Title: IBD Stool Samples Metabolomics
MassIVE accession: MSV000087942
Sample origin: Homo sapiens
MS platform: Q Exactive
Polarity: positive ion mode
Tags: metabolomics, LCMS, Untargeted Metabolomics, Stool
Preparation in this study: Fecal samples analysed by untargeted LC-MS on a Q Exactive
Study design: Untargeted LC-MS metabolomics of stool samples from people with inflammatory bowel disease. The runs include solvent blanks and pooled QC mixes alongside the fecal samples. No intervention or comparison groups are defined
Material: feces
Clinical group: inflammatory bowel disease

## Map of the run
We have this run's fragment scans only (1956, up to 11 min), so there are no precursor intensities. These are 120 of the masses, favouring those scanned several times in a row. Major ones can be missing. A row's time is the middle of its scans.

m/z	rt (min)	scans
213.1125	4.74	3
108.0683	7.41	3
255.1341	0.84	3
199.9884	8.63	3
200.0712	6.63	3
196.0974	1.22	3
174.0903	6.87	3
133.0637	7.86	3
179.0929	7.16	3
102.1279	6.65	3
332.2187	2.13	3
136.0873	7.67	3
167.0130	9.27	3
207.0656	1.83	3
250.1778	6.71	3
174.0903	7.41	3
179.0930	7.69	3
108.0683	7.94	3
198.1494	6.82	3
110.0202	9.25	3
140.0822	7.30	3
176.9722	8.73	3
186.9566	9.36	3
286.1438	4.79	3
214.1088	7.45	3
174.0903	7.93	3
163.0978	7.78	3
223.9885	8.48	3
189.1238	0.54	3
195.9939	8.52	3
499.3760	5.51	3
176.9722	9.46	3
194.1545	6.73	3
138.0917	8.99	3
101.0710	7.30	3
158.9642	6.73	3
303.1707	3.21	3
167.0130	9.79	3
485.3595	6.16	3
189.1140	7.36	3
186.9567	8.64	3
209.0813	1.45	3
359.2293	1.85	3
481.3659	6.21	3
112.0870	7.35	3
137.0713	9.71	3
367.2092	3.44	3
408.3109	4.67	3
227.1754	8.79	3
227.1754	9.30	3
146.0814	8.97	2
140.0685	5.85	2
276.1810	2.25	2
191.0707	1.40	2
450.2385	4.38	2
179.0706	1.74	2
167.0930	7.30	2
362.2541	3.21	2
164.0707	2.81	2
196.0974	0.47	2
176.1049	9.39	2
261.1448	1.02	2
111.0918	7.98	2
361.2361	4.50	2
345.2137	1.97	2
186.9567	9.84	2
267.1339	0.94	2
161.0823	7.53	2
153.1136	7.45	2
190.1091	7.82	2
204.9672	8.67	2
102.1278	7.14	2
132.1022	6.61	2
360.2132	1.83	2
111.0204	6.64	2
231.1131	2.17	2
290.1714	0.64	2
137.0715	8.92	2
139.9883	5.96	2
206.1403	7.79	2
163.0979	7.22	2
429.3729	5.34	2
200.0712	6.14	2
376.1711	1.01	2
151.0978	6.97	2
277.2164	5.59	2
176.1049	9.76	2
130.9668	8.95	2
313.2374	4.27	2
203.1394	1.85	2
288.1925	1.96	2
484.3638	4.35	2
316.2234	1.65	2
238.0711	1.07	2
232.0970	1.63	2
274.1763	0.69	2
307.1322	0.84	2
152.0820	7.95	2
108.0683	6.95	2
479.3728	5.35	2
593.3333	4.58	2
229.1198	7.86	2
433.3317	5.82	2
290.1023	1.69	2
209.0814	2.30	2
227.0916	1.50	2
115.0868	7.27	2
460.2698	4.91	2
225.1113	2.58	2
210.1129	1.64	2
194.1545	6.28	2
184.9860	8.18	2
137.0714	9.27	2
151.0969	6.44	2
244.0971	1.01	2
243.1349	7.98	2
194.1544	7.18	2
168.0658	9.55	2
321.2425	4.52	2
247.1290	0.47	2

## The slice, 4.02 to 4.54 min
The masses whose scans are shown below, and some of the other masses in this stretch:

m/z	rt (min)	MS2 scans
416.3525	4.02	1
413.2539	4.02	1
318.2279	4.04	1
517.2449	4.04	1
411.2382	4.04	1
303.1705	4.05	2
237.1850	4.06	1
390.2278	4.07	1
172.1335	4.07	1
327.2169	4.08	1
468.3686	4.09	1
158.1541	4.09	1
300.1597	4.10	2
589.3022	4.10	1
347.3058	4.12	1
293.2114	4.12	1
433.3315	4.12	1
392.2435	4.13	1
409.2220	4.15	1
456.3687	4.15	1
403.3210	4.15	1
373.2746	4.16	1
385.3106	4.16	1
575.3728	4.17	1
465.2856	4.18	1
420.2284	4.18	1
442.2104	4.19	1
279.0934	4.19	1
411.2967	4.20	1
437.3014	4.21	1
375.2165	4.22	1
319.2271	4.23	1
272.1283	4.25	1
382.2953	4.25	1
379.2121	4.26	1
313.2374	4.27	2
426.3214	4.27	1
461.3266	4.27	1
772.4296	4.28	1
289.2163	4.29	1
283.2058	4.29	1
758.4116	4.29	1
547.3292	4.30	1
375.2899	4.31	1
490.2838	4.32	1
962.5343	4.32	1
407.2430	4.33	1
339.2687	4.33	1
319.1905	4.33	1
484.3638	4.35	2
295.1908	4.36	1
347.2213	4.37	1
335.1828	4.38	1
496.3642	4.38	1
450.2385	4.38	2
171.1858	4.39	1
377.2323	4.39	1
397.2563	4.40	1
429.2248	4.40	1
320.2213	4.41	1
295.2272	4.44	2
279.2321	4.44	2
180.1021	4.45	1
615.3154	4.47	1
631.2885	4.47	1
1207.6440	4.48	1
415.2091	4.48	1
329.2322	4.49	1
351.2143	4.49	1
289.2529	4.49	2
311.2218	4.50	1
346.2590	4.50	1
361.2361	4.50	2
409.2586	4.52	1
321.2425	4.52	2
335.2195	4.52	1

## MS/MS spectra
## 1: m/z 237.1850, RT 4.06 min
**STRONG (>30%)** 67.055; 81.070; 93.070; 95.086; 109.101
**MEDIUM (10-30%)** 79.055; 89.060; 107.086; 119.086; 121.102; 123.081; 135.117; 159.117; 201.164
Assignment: Ion formula C15H25O2+; adduct and structure open. (p = 1.00).
Assigned peaks: m/z 201.164 C15H21+ (loss of 2 H2O); m/z 159.117 C12H15+; m/z 135.117 C10H15+ (loss of C5H10O2); m/z 123.081 C8H11O+ (loss of C7H14O); m/z 121.102 C9H13+ (loss of C6H12O2); m/z 119.086 C9H11+ (loss of C6H14O2); m/z 109.101 C8H13+ (loss of C7H12O2); m/z 107.086 C8H11+ (loss of C7H14O2); m/z 95.086 C7H11+ (loss of C8H14O2); m/z 93.070 C7H9+ (loss of C8H16O2); m/z 81.070 C6H9+ (loss of C9H16O2); m/z 79.055 C6H7+ (loss of C9H18O2); m/z 67.055 C5H7+ (loss of C10H18O2)

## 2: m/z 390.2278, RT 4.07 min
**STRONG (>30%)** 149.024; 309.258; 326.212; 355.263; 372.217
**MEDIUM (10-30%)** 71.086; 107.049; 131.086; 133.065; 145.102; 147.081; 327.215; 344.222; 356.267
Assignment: Ion formula C22H32NO5+; adduct and structure open. (p = 0.99).
Assigned peaks: m/z 372.217 C22H30NO4+ (loss of H2O); m/z 344.222 C21H30NO3+ (loss of CH2O2); m/z 326.212 C21H28NO2+ (loss of CH2O2 + H2O); m/z 149.024 C8H5O3+; m/z 147.081 C10H11O+; m/z 145.102 C11H13+; m/z 133.065 C9H9O+; m/z 131.086 C10H11+; m/z 107.049 C7H7O+; m/z 71.086 C5H11+

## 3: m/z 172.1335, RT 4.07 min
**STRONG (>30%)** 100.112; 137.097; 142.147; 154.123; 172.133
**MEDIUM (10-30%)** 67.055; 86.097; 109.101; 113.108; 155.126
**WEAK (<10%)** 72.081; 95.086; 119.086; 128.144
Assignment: [M+H]+ of C9H17NO2; probably gabapentin, NCC1(CC(=O)O)CCCCC1 or a near isomer. (p = 0.89).
Ranked candidates for C9H17NO2 [M+H]+: gabapentin, NCC1(CC(=O)O)CCCCC1: 0.46; none of these: 0.54
Assigned peaks: m/z 172.133 C9H18NO2+ (precursor); m/z 154.123 C9H16NO+ (loss of H2O); m/z 137.097 C9H13O+ (loss of H2O + NH3); m/z 128.144 C8H18N+ (loss of CO2); m/z 119.086 C9H11+ (loss of 2 H2O + NH3); m/z 109.101 C8H13+ (loss of CH5NO2); m/z 100.112 C6H14N+ (loss of C3H4O2); m/z 95.086 C7H11+ (loss of C2H7NO2); m/z 86.097 C5H12N+ (loss of C4H6O2); m/z 72.081 C4H10N+ (loss of C5H8O2); m/z 67.055 C5H7+ (loss of C4H11NO2)

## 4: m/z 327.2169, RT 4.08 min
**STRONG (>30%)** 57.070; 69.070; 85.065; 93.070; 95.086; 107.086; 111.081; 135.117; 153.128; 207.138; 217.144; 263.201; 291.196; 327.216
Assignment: Formula only (level 4): ion C18H31O5+; adduct uncertain.
Assigned peaks: m/z 327.216 C18H31O5+ (precursor); m/z 291.196 C18H27O3+ (loss of 2 H2O); m/z 263.201 C17H27O2+ (loss of CH2O2 + H2O); m/z 217.144 C11H21O4+ (loss of C7H10O); m/z 207.138 C13H19O2+ (loss of C5H12O3); m/z 153.128 C10H17O+ (loss of C8H14O4); m/z 135.117 C10H15+ (loss of C8H16O5); m/z 111.081 C7H11O+; m/z 107.086 C8H11+; m/z 95.086 C7H11+; m/z 93.070 C7H9+; m/z 85.065 C5H9O+; m/z 69.070 C5H9+; m/z 57.070 C4H9+

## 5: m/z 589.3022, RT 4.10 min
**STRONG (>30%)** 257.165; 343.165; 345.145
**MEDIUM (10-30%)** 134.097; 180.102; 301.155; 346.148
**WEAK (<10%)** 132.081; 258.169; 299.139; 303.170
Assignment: C33H41N4O6+; most likely C33H40N4O6 as [M+H]+. No structure assigned. (p = 0.95). Class: Tetrapyrroles and derivatives.
Ranked candidates for C33H40N4O6 [M+H]+: C=CC1=C(C)C(=O)NC1Cc1[nH]c(Cc2[nH]c3c(c2C)C(=O)CC3=C2NC(C(=O)O)C(C)C2CCC(=O)O)c(CC)c1C: 0.33; C=CC1=C(C)C(=O)NC1Cc1[nH]c(Cc2[nH]c3c(c2C)C(=O)CC3=C2NC(CC(=O)O)C(C)C2CC(=O)O)c(CC)c1C: 0.08; CC=C1C(Cc2[nH]c(Cc3[nH]c(CC4=NC(=O)C(CC)=C4C)c(C)c3CCC(=O)O)c(CCC(=O)O)c2C)=NC(=O)C1C: 0.06; none of these: 0.53
Assigned peaks: m/z 345.145 C18H21N2O5+; m/z 343.165 C19H23N2O4+; m/z 303.170 C17H23N2O3+; m/z 301.155 C17H21N2O3+; m/z 299.139 C17H19N2O3+; m/z 257.165 C16H21N2O+; m/z 180.102 C10H14NO2+; m/z 134.097 C9H12N+; m/z 132.081 C9H10N+

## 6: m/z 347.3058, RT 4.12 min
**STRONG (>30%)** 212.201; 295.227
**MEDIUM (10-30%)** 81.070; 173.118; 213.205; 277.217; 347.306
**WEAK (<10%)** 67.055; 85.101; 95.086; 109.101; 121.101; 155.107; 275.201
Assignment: Ion formula probably C22H39N2O+. (p = 0.51).
Assigned peaks: m/z 347.306 C22H39N2O+ (precursor); m/z 212.201 C13H26NO+ (loss of C9H13N); m/z 121.101 C9H13+; m/z 109.101 C8H13+; m/z 95.086 C7H11+; m/z 85.101 C6H13+; m/z 81.070 C6H9+; m/z 67.055 C5H7+

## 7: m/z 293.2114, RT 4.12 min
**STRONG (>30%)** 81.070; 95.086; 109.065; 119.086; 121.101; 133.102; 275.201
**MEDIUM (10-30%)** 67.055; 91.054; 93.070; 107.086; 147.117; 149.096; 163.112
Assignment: Ion formula C18H29O3+; adduct and structure open. (p = 0.99).
Assigned peaks: m/z 275.201 C18H27O2+ (loss of H2O); m/z 163.112 C11H15O+ (loss of C7H14O2); m/z 149.096 C10H13O+ (loss of C8H16O2); m/z 147.117 C11H15+ (loss of C7H14O3); m/z 133.102 C10H13+ (loss of C8H16O3); m/z 121.101 C9H13+ (loss of C9H16O3); m/z 119.086 C9H11+ (loss of C9H18O3); m/z 109.065 C7H9O+ (loss of C11H20O2); m/z 107.086 C8H11+ (loss of C10H18O3); m/z 95.086 C7H11+ (loss of C11H18O3); m/z 93.070 C7H9+; m/z 91.054 C7H7+; m/z 81.070 C6H9+; m/z 67.055 C5H7+

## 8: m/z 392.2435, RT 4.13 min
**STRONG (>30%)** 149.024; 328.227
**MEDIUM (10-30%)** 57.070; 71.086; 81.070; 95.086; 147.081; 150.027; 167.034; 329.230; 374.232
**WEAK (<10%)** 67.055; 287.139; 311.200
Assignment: C22H34NO5+; most likely C22H33NO5 as [M+H]+. No structure assigned. (p = 0.86).
Assigned peaks: m/z 374.232 C22H32NO4+ (loss of H2O); m/z 328.227 C21H30NO2+ (loss of CH2O2 + H2O); m/z 311.200 C21H27O2+; m/z 167.034 C8H7O4+; m/z 149.024 C8H5O3+; m/z 147.081 C10H11O+; m/z 95.086 C7H11+; m/z 81.070 C6H9+; m/z 71.086 C5H11+; m/z 67.055 C5H7+; m/z 57.070 C4H9+

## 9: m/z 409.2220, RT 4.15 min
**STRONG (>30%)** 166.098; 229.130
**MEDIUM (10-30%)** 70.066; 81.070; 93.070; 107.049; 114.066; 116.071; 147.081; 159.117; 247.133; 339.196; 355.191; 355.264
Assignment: Mass differences fit 3 H2O to 355.191. Fragments with one fitting formula: 166.098 C8H12N3O+, 159.117 C12H15+, 116.071 C5H10NO2+, 114.066 C4H8N3O+, 107.049 C7H7O+, 93.070 C7H9+, 81.070 C6H9+, 70.066 C4H8N+. Commonly read as 70.066 (proline immonium), though other structures fit.

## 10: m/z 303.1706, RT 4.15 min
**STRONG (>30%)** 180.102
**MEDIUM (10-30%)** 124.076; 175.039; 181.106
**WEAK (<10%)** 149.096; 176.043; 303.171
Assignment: Ion formula probably C17H23N2O3+. (p = 0.53).
Assigned peaks: m/z 303.171 C17H23N2O3+ (precursor); m/z 180.102 C10H14NO2+ (loss of C7H9NO); m/z 175.039 C10H7O3+ (loss of C7H16N2); m/z 149.096 C10H13O+ (loss of C7H10N2O2); m/z 124.076 C7H10NO+ (loss of C10H13NO2)

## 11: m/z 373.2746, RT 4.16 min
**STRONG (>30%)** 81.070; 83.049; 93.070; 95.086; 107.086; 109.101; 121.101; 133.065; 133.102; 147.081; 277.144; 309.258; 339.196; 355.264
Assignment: Ion formula probably C24H37O3+. (p = 0.76). Class: Steroids and steroid derivatives.
Assigned peaks: m/z 355.264 C24H35O2+ (loss of H2O); m/z 309.258 C23H33+ (loss of CH2O2 + H2O); m/z 147.081 C10H11O+; m/z 133.102 C10H13+; m/z 133.065 C9H9O+; m/z 121.101 C9H13+; m/z 109.101 C8H13+; m/z 107.086 C8H11+; m/z 95.086 C7H11+; m/z 93.070 C7H9+; m/z 83.049 C5H7O+; m/z 81.070 C6H9+

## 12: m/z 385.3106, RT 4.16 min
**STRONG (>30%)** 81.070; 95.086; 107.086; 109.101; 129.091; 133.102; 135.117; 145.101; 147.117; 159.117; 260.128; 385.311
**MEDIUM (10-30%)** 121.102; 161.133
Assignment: Ion formula C26H41O2+; adduct and structure open. (p = 1.00). Class: Steroids and steroid derivatives.
Assigned peaks: m/z 385.311 C26H41O2+ (precursor); m/z 161.133 C12H17+; m/z 159.117 C12H15+; m/z 147.117 C11H15+; m/z 145.101 C11H13+; m/z 135.117 C10H15+; m/z 133.102 C10H13+; m/z 129.091 C7H13O2+; m/z 121.102 C9H13+; m/z 109.101 C8H13+; m/z 107.086 C8H11+; m/z 95.086 C7H11+; m/z 81.070 C6H9+

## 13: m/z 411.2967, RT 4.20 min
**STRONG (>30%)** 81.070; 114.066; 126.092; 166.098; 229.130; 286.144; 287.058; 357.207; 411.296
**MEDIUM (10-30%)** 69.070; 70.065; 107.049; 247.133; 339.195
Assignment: Fragments with one fitting formula: 166.098 C8H12N3O+, 126.092 C7H12NO+, 114.066 C4H8N3O+, 107.049 C7H7O+, 81.070 C6H9+, 70.065 C4H8N+, 69.070 C5H9+. Commonly read as 70.065 (proline immonium), though other structures fit.

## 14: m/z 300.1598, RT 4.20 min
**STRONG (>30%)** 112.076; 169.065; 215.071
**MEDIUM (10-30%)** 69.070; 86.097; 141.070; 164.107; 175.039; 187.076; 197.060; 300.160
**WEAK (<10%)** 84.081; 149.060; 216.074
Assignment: Tentatively O=C(C=CC=CC=Cc1ccc(O)c(O)c1)N1CCCCC1 (C18H21NO3, [M+H]+). (p = 0.56).
Ranked candidates for C18H21NO3 [M+H]+: O=C(C=CC=CC=Cc1ccc(O)c(O)c1)N1CCCCC1: 0.56; none of these: 0.44
Assigned peaks: m/z 300.160 C18H22NO3+ (precursor); m/z 215.071 C13H11O3+ (loss of C5H11N); m/z 197.060 C13H9O2+ (loss of C5H13NO); m/z 187.076 C12H11O2+ (loss of C6H11NO); m/z 175.039 C10H7O3+ (loss of C8H15N); m/z 169.065 C12H9O+ (loss of C6H13NO2); m/z 164.107 C10H14NO+ (loss of C8H8O2); m/z 149.060 C9H9O2+ (loss of C9H13NO); m/z 141.070 C11H9+ (loss of C7H13NO3); m/z 112.076 C6H10NO+ (loss of C12H12O2); m/z 86.097 C5H12N+; m/z 84.081 C5H10N+; m/z 69.070 C5H9+

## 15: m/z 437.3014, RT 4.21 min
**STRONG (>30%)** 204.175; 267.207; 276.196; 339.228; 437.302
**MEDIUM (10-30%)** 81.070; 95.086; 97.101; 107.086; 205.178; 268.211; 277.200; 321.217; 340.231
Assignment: Ion formula probably C24H41N2O5+. (p = 0.64).
Assigned peaks: m/z 437.302 C24H41N2O5+ (precursor); m/z 339.228 C18H31N2O4+ (loss of C6H10O); m/z 321.217 C18H29N2O3+ (loss of C6H12O2); m/z 276.196 C17H26NO2+ (loss of C7H15NO3); m/z 267.207 C15H27N2O2+ (loss of C9H14O3); m/z 204.175 C14H22N+; m/z 107.086 C8H11+; m/z 97.101 C7H13+; m/z 95.086 C7H11+; m/z 81.070 C6H9+

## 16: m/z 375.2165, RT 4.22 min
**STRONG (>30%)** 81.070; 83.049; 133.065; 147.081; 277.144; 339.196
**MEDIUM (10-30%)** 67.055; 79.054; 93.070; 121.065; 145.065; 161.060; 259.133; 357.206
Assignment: Ion formula C22H31O5+; adduct and structure open. (p = 1.00).
Assigned peaks: m/z 357.206 C22H29O4+ (loss of H2O); m/z 339.196 C22H27O3+ (loss of 2 H2O); m/z 277.144 C16H21O4+ (loss of C6H10O); m/z 259.133 C16H19O3+ (loss of C6H12O2); m/z 161.060 C10H9O2+; m/z 147.081 C10H11O+; m/z 145.065 C10H9O+; m/z 133.065 C9H9O+; m/z 121.065 C8H9O+; m/z 93.070 C7H9+; m/z 83.049 C5H7O+; m/z 81.070 C6H9+; m/z 79.054 C6H7+; m/z 67.055 C5H7+

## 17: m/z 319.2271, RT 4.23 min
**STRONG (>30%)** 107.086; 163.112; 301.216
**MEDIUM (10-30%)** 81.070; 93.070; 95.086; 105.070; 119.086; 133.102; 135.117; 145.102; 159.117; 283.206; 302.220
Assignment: Ion formula C20H31O3+; adduct and structure open. (p = 1.00).
Assigned peaks: m/z 301.216 C20H29O2+ (loss of H2O); m/z 283.206 C20H27O+ (loss of 2 H2O); m/z 163.112 C11H15O+ (loss of C9H16O2); m/z 159.117 C12H15+ (loss of C8H16O3); m/z 145.102 C11H13+ (loss of C9H18O3); m/z 135.117 C10H15+ (loss of C10H16O3); m/z 133.102 C10H13+ (loss of C10H18O3); m/z 119.086 C9H11+; m/z 107.086 C8H11+; m/z 105.070 C8H9+; m/z 95.086 C7H11+; m/z 93.070 C7H9+; m/z 81.070 C6H9+

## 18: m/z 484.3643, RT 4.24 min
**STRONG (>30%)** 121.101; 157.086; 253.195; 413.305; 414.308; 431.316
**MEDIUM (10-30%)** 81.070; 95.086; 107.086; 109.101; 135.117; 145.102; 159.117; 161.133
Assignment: [M+NH4]+ of C27H46O6; probably CC(CCC(O)C(C)C(=O)O)C1CCC2C3C(O)CC4CC(O)CCC4(C)C3CC(O)C12C or a near isomer. (p = 0.84). Class: Steroids and steroid derivatives.
Ranked candidates for C27H46O6 [M+NH4]+: CC(CCC(O)C(C)C(=O)O)C1CCC2C3C(O)CC4CC(O)CCC4(C)C3CC(O)C12C: 0.30; CC(CCC(O)C(C)C(=O)O)C1C(O)CC2C3C(O)CC4CC(O)CCC4(C)C3CCC21C: 0.06; CCC1C(O)C2C(CC(O)C3(C)C(C(C)CC(CO)C(=O)O)CCC23)C2(C)CCC(O)CC12: 0.04; CC(CCC(O)C(C)C(=O)O)C1CCC2C3CC(O)C4CC(O)CCC4(C)C3CC(O)C12C: 0.03; none of these: 0.57
Assigned peaks: m/z 431.316 C27H43O4+ (loss of 2 H2O + NH3); m/z 413.305 C27H41O3+; m/z 253.195 C19H25+; m/z 161.133 C12H17+; m/z 159.117 C12H15+; m/z 157.086 C8H13O3+; m/z 145.102 C11H13+; m/z 135.117 C10H15+; m/z 121.101 C9H13+; m/z 109.101 C8H13+; m/z 107.086 C8H11+; m/z 95.086 C7H11+; m/z 81.070 C6H9+

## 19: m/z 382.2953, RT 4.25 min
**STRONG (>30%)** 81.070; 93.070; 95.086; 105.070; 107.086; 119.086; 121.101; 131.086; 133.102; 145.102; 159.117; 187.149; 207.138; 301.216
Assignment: C22H40NO4+; most likely C22H36O4 as [M+NH4]+. No structure assigned. (p = 0.80).
Assigned peaks: m/z 301.216 C20H29O2+; m/z 207.138 C13H19O2+ (loss of C9H21NO2); m/z 187.149 C14H19+; m/z 159.117 C12H15+; m/z 145.102 C11H13+; m/z 133.102 C10H13+; m/z 131.086 C10H11+; m/z 121.101 C9H13+; m/z 119.086 C9H11+; m/z 107.086 C8H11+; m/z 105.070 C8H9+; m/z 95.086 C7H11+; m/z 93.070 C7H9+; m/z 81.070 C6H9+

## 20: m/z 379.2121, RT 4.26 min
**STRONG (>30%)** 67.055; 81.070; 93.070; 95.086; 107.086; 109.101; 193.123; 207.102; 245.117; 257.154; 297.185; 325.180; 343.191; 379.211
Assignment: Ion formula probably C21H31O6+. (p = 0.83).
Assigned peaks: m/z 379.211 C21H31O6+ (precursor); m/z 343.191 C21H27O4+ (loss of 2 H2O); m/z 325.180 C21H25O3+ (loss of 3 H2O); m/z 297.185 C20H25O2+; m/z 257.154 C17H21O2+ (loss of C4H10O4); m/z 245.117 C15H17O3+ (loss of C6H14O3); m/z 207.102 C12H15O3+ (loss of C9H16O3); m/z 193.123 C12H17O2+ (loss of C9H14O4); m/z 109.101 C8H13+; m/z 107.086 C8H11+; m/z 95.086 C7H11+; m/z 93.070 C7H9+; m/z 81.070 C6H9+; m/z 67.055 C5H7+

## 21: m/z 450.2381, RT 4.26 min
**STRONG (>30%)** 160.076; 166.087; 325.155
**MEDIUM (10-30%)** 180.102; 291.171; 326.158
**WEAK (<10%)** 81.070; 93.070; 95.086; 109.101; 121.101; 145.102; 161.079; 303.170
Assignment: Fragments with one fitting formula: 95.086 C7H11+, 81.070 C6H9+.

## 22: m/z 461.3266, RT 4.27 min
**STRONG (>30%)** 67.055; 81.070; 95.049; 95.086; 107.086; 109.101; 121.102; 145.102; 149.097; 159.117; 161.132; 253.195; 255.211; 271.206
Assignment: Level 4: C28H45O5+.
Assigned peaks: m/z 271.206 C19H27O+ (loss of C9H18O4); m/z 255.211 C19H27+; m/z 253.195 C19H25+; m/z 161.132 C12H17+; m/z 159.117 C12H15+; m/z 149.097 C10H13O+; m/z 145.102 C11H13+; m/z 121.102 C9H13+; m/z 109.101 C8H13+; m/z 107.086 C8H11+; m/z 95.086 C7H11+; m/z 95.049 C6H7O+; m/z 81.070 C6H9+; m/z 67.055 C5H7+

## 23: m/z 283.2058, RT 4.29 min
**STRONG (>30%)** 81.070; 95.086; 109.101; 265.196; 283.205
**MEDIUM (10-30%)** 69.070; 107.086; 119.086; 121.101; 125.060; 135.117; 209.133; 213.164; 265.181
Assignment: Ion formula C20H27O+; adduct and structure open. (p = 0.99).
Assigned peaks: m/z 283.205 C20H27O+ (precursor); m/z 265.196 C20H25+ (loss of H2O); m/z 213.164 C16H21+ (loss of C4H6O); m/z 209.133 C16H17+ (loss of C4H10O); m/z 135.117 C10H15+ (loss of C10H12O); m/z 121.101 C9H13+ (loss of C11H14O); m/z 119.086 C9H11+ (loss of C11H16O); m/z 109.101 C8H13+ (loss of C12H14O); m/z 107.086 C8H11+ (loss of C12H16O); m/z 95.086 C7H11+ (loss of C13H16O); m/z 81.070 C6H9+; m/z 69.070 C5H9+

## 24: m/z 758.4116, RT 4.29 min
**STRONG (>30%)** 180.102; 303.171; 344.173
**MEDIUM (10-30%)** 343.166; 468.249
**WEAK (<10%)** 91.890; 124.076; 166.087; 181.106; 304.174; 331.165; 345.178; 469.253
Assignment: Fragments with one fitting formula: 166.087 C9H12NO2+, 124.076 C7H10NO+.

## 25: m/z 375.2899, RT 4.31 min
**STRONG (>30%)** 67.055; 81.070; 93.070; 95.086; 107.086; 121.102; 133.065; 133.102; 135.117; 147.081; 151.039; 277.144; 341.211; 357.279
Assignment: C24H39O3+; most likely C24H38O3 as [M+H]+. No structure assigned. (p = 0.88).
Assigned peaks: m/z 357.279 C24H37O2+ (loss of H2O); m/z 151.039 C8H7O3+; m/z 147.081 C10H11O+; m/z 135.117 C10H15+; m/z 133.102 C10H13+; m/z 133.065 C9H9O+; m/z 121.102 C9H13+; m/z 107.086 C8H11+; m/z 95.086 C7H11+; m/z 93.070 C7H9+; m/z 81.070 C6H9+; m/z 67.055 C5H7+

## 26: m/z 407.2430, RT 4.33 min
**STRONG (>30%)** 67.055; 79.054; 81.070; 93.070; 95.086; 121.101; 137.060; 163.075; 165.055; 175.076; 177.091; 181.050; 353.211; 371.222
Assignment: C23H35O6+; most likely C23H34O6 as [M+H]+. No structure assigned. (p = 0.91).
Assigned peaks: m/z 371.222 C23H31O4+ (loss of 2 H2O); m/z 353.211 C23H29O3+ (loss of 3 H2O); m/z 181.050 C9H9O4+; m/z 177.091 C11H13O2+; m/z 175.076 C11H11O2+; m/z 165.055 C9H9O3+; m/z 163.075 C10H11O2+; m/z 137.060 C8H9O2+; m/z 121.101 C9H13+; m/z 95.086 C7H11+; m/z 93.070 C7H9+; m/z 81.070 C6H9+; m/z 79.054 C6H7+; m/z 67.055 C5H7+

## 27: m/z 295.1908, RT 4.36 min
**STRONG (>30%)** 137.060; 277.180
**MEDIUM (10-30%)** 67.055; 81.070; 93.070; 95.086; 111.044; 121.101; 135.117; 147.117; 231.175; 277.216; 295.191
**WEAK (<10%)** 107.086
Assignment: Ion formula C17H27O4+; adduct and structure open. (p = 0.99).
Assigned peaks: m/z 295.191 C17H27O4+ (precursor); m/z 277.180 C17H25O3+ (loss of H2O); m/z 231.175 C16H23O+ (loss of CH2O2 + H2O); m/z 147.117 C11H15+ (loss of C6H12O4); m/z 137.060 C8H9O2+ (loss of C9H18O2); m/z 135.117 C10H15+ (loss of C7H12O4); m/z 121.101 C9H13+ (loss of C8H14O4); m/z 111.044 C6H7O2+ (loss of C11H20O2); m/z 107.086 C8H11+ (loss of C9H16O4); m/z 95.086 C7H11+; m/z 93.070 C7H9+; m/z 81.070 C6H9+; m/z 67.055 C5H7+

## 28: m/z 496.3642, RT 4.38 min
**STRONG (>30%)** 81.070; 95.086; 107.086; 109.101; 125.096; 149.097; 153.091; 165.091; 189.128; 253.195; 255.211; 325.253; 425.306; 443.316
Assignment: C28H50NO6+; most likely C28H46O6 as [M+NH4]+. No structure assigned. (p = 0.95). Class: Steroids and steroid derivatives.
Assigned peaks: m/z 443.316 C28H43O4+ (loss of 2 H2O + NH3); m/z 425.306 C28H41O3+; m/z 255.211 C19H27+; m/z 253.195 C19H25+; m/z 189.128 C13H17O+; m/z 165.091 C10H13O2+; m/z 153.091 C9H13O2+; m/z 149.097 C10H13O+; m/z 125.096 C8H13O+; m/z 109.101 C8H13+; m/z 107.086 C8H11+; m/z 95.086 C7H11+; m/z 81.070 C6H9+

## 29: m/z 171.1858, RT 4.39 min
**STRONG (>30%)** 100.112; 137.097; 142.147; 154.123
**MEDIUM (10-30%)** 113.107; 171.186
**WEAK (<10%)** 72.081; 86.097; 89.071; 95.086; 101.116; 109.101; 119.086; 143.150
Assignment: C10H23N2+; most likely C10H22N2 as [M+H]+. No structure assigned. (p = 0.88).
Assigned peaks: m/z 171.186 C10H23N2+ (precursor); m/z 113.107 C6H13N2+ (loss of C4H10); m/z 100.112 C6H14N+ (loss of C4H9N); m/z 86.097 C5H12N+ (loss of C5H11N); m/z 72.081 C4H10N+ (loss of C6H13N)

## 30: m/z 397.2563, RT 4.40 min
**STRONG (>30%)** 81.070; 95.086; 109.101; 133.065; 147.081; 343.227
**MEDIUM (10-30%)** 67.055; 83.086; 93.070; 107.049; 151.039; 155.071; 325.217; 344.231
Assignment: Fragments with one fitting formula: 155.071 C8H11O3+, 109.101 C8H13+, 107.049 C7H7O+, 95.086 C7H11+, 93.070 C7H9+, 83.086 C6H11+, 81.070 C6H9+, 67.055 C5H7+.

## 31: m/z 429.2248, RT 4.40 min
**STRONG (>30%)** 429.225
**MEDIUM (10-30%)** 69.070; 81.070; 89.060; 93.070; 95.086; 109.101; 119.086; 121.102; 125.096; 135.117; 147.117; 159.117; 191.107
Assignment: Appears at about the same time as scan 26, and together they fit one molecule, C23H34O6, as [M+H]+ there and [M+Na]+ here. From this scan alone: Fragments with one fitting formula: 159.117 C12H15+, 147.117 C11H15+, 135.117 C10H15+, 125.096 C8H13O+, 121.102 C9H13+, 119.086 C9H11+, 109.101 C8H13+, 95.086 C7H11+, 93.070 C7H9+, 89.060 C4H9O2+, 81.070 C6H9+, 69.070 C5H9+. Commonly read as 89.060 (polyethylene glycol unit), though other structures fit.

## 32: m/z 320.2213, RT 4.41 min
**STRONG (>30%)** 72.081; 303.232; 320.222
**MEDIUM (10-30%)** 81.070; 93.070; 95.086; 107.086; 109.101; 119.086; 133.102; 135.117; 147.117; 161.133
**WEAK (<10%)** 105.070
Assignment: Ion formula C19H30NO3+; adduct and structure open. (p = 1.00).
Assigned peaks: m/z 320.222 C19H30NO3+ (precursor); m/z 161.133 C12H17+ (loss of C7H13NO3); m/z 147.117 C11H15+ (loss of C8H15NO3); m/z 135.117 C10H15+ (loss of C9H15NO3); m/z 133.102 C10H13+ (loss of C9H17NO3); m/z 119.086 C9H11+; m/z 109.101 C8H13+; m/z 107.086 C8H11+; m/z 105.070 C8H9+; m/z 95.086 C7H11+; m/z 93.070 C7H9+; m/z 81.070 C6H9+; m/z 72.081 C4H10N+

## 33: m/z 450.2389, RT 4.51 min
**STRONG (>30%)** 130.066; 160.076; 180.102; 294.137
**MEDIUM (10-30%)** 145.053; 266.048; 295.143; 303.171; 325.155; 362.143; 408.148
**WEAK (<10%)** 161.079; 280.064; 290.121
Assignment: Fragments with one fitting formula: 130.066 C9H8N+. Commonly read as 130.066 (indole methylene), though other structures fit. Ranked ion formulas (unconfirmed): C26H32N3O4+ 0.49.

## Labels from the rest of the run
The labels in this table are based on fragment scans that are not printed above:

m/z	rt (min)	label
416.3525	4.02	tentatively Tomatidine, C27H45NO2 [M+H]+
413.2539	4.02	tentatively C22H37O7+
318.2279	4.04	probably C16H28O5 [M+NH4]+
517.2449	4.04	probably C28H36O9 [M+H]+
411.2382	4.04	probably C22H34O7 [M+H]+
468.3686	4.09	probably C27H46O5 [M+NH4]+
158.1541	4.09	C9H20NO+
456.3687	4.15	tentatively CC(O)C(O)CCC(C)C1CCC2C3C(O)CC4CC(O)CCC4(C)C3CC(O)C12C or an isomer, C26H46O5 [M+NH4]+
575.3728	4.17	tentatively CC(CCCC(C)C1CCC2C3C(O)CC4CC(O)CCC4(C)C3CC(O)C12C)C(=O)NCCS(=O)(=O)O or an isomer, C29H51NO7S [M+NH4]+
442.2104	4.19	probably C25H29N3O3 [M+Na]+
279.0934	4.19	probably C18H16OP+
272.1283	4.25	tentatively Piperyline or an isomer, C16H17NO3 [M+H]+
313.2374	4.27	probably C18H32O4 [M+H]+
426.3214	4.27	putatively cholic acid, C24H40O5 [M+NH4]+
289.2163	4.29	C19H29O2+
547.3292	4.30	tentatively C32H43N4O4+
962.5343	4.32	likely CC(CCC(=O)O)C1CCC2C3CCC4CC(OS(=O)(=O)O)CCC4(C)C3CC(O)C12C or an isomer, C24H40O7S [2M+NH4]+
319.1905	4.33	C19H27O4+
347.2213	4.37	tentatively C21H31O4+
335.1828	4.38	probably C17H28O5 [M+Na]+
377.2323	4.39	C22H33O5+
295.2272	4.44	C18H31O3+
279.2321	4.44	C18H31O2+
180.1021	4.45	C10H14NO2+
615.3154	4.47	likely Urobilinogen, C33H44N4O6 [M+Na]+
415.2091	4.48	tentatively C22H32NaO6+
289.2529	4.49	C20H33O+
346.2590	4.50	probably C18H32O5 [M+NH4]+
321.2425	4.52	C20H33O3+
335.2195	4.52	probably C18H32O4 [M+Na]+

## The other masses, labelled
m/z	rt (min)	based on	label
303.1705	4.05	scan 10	tentatively C17H23N2O3+
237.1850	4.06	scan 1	C15H25O2+
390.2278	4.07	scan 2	C22H32NO5+
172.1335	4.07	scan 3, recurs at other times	likely gabapentin or an isomer, C9H17NO2 [M+H]+ (perhaps background, or a peak's tail)
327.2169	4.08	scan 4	C18H31O5+
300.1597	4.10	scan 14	tentatively O=C(C=CC=CC=Cc1ccc(O)c(O)c1)N1CCCCC1, C18H21NO3 [M+H]+
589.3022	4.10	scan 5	probably C33H40N4O6 [M+H]+
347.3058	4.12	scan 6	tentatively C22H39N2O+
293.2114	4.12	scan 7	C18H29O3+
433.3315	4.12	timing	probably [M+H-H2O]+ of the molecule that gives 468.3686 (C27H46O5)
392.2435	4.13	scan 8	probably C22H33NO5 [M+H]+
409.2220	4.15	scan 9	not assigned
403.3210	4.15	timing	probably [M+H-2H2O]+ of the molecule that gives 456.3687 (C26H46O5)
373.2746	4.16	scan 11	tentatively C24H37O3+
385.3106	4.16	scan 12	C26H41O2+
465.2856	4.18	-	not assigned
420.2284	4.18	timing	probably [M+H]+ of the molecule that gives 442.2104 (C25H29N3O3)
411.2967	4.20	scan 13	not assigned
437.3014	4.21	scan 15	tentatively C24H41N2O5+
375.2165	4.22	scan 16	C22H31O5+
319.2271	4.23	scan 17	C20H31O3+
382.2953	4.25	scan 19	probably C22H36O4 [M+NH4]+
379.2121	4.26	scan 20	tentatively C21H31O6+
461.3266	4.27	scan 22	C28H45O5+
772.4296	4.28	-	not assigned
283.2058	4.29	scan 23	C20H27O+
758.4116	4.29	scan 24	not assigned
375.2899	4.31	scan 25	probably C24H38O3 [M+H]+
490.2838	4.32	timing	probably [M+NH4]+ of the molecule that gives 962.5343 (C24H40O7S)
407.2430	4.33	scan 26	probably C23H34O6 [M+H]+
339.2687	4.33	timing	probably [M+H-2H2O]+ of the molecule that gives 375.2899 (C24H38O3)
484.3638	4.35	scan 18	likely CC(CCC(O)C(C)C(=O)O)C1CCC2C3C(O)CC4CC(O)CCC4(C)C3CC(O)C12C or an isomer, C27H46O6 [M+NH4]+
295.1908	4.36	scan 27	C17H27O4+
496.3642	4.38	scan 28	probably C28H46O6 [M+NH4]+
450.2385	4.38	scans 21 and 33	not assigned
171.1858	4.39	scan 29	probably C10H22N2 [M+H]+
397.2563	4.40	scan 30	not assigned
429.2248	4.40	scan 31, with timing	probably [M+Na]+ of the molecule that gives 407.2430 (C23H34O6)
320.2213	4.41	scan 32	C19H30NO3+
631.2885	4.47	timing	probably [M+K]+ of the molecule that gives 615.3154 (likely Urobilinogen)
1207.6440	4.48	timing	probably [2M+Na]+ of the molecule that gives 615.3154 (likely Urobilinogen)
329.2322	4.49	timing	probably [M+H]+ of the molecule that gives 346.2590 (C18H32O5)
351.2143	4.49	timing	probably [M+Na]+ of the molecule that gives 346.2590 (C18H32O5)
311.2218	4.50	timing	probably [M+H-H2O]+ of the molecule that gives 346.2590 (C18H32O5)
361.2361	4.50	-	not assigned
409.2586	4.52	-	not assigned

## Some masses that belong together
- At 4.09 min, 2 masses probably come from one molecule, C27H46O5: 468.3686 [M+NH4]+ and 433.3315 [M+H-H2O]+.
- At 4.15 min, 2 masses probably come from one molecule, tentatively CC(O)C(O)CCC(C)C1CCC2C3C(O)CC4CC(O)CCC4(C)C3CC(O)C12C or an isomer (C26H46O5): 456.3687 [M+NH4]+ and 403.3210 [M+H-2H2O]+.
- At 4.19 min, 2 masses probably come from one molecule, C25H29N3O3: 442.2104 [M+Na]+ and 420.2284 [M+H]+.
- At 4.31 min, 2 masses probably come from one molecule, C24H38O3: 375.2899 [M+H]+ and 339.2687 [M+H-2H2O]+.
- At 4.32 min, 2 masses probably come from one molecule, likely CC(CCC(=O)O)C1CCC2C3CCC4CC(OS(=O)(=O)O)CCC4(C)C3CC(O)C12C or an isomer (C24H40O7S): 962.5343 [2M+NH4]+ and 490.2838 [M+NH4]+.
- At 4.33 min, 2 masses probably come from one molecule, C23H34O6: 407.2430 [M+H]+ and 429.2248 [M+Na]+.
- At 4.47 min, 3 masses probably come from one molecule, likely Urobilinogen (C33H44N4O6): 615.3154 [M+Na]+, 631.2885 [M+K]+ and 1207.6440 [2M+Na]+.
- At 4.50 min, 4 masses probably come from one molecule, C18H32O5: 346.2590 [M+NH4]+, 329.2322 [M+H]+, 351.2143 [M+Na]+ and 311.2218 [M+H-H2O]+.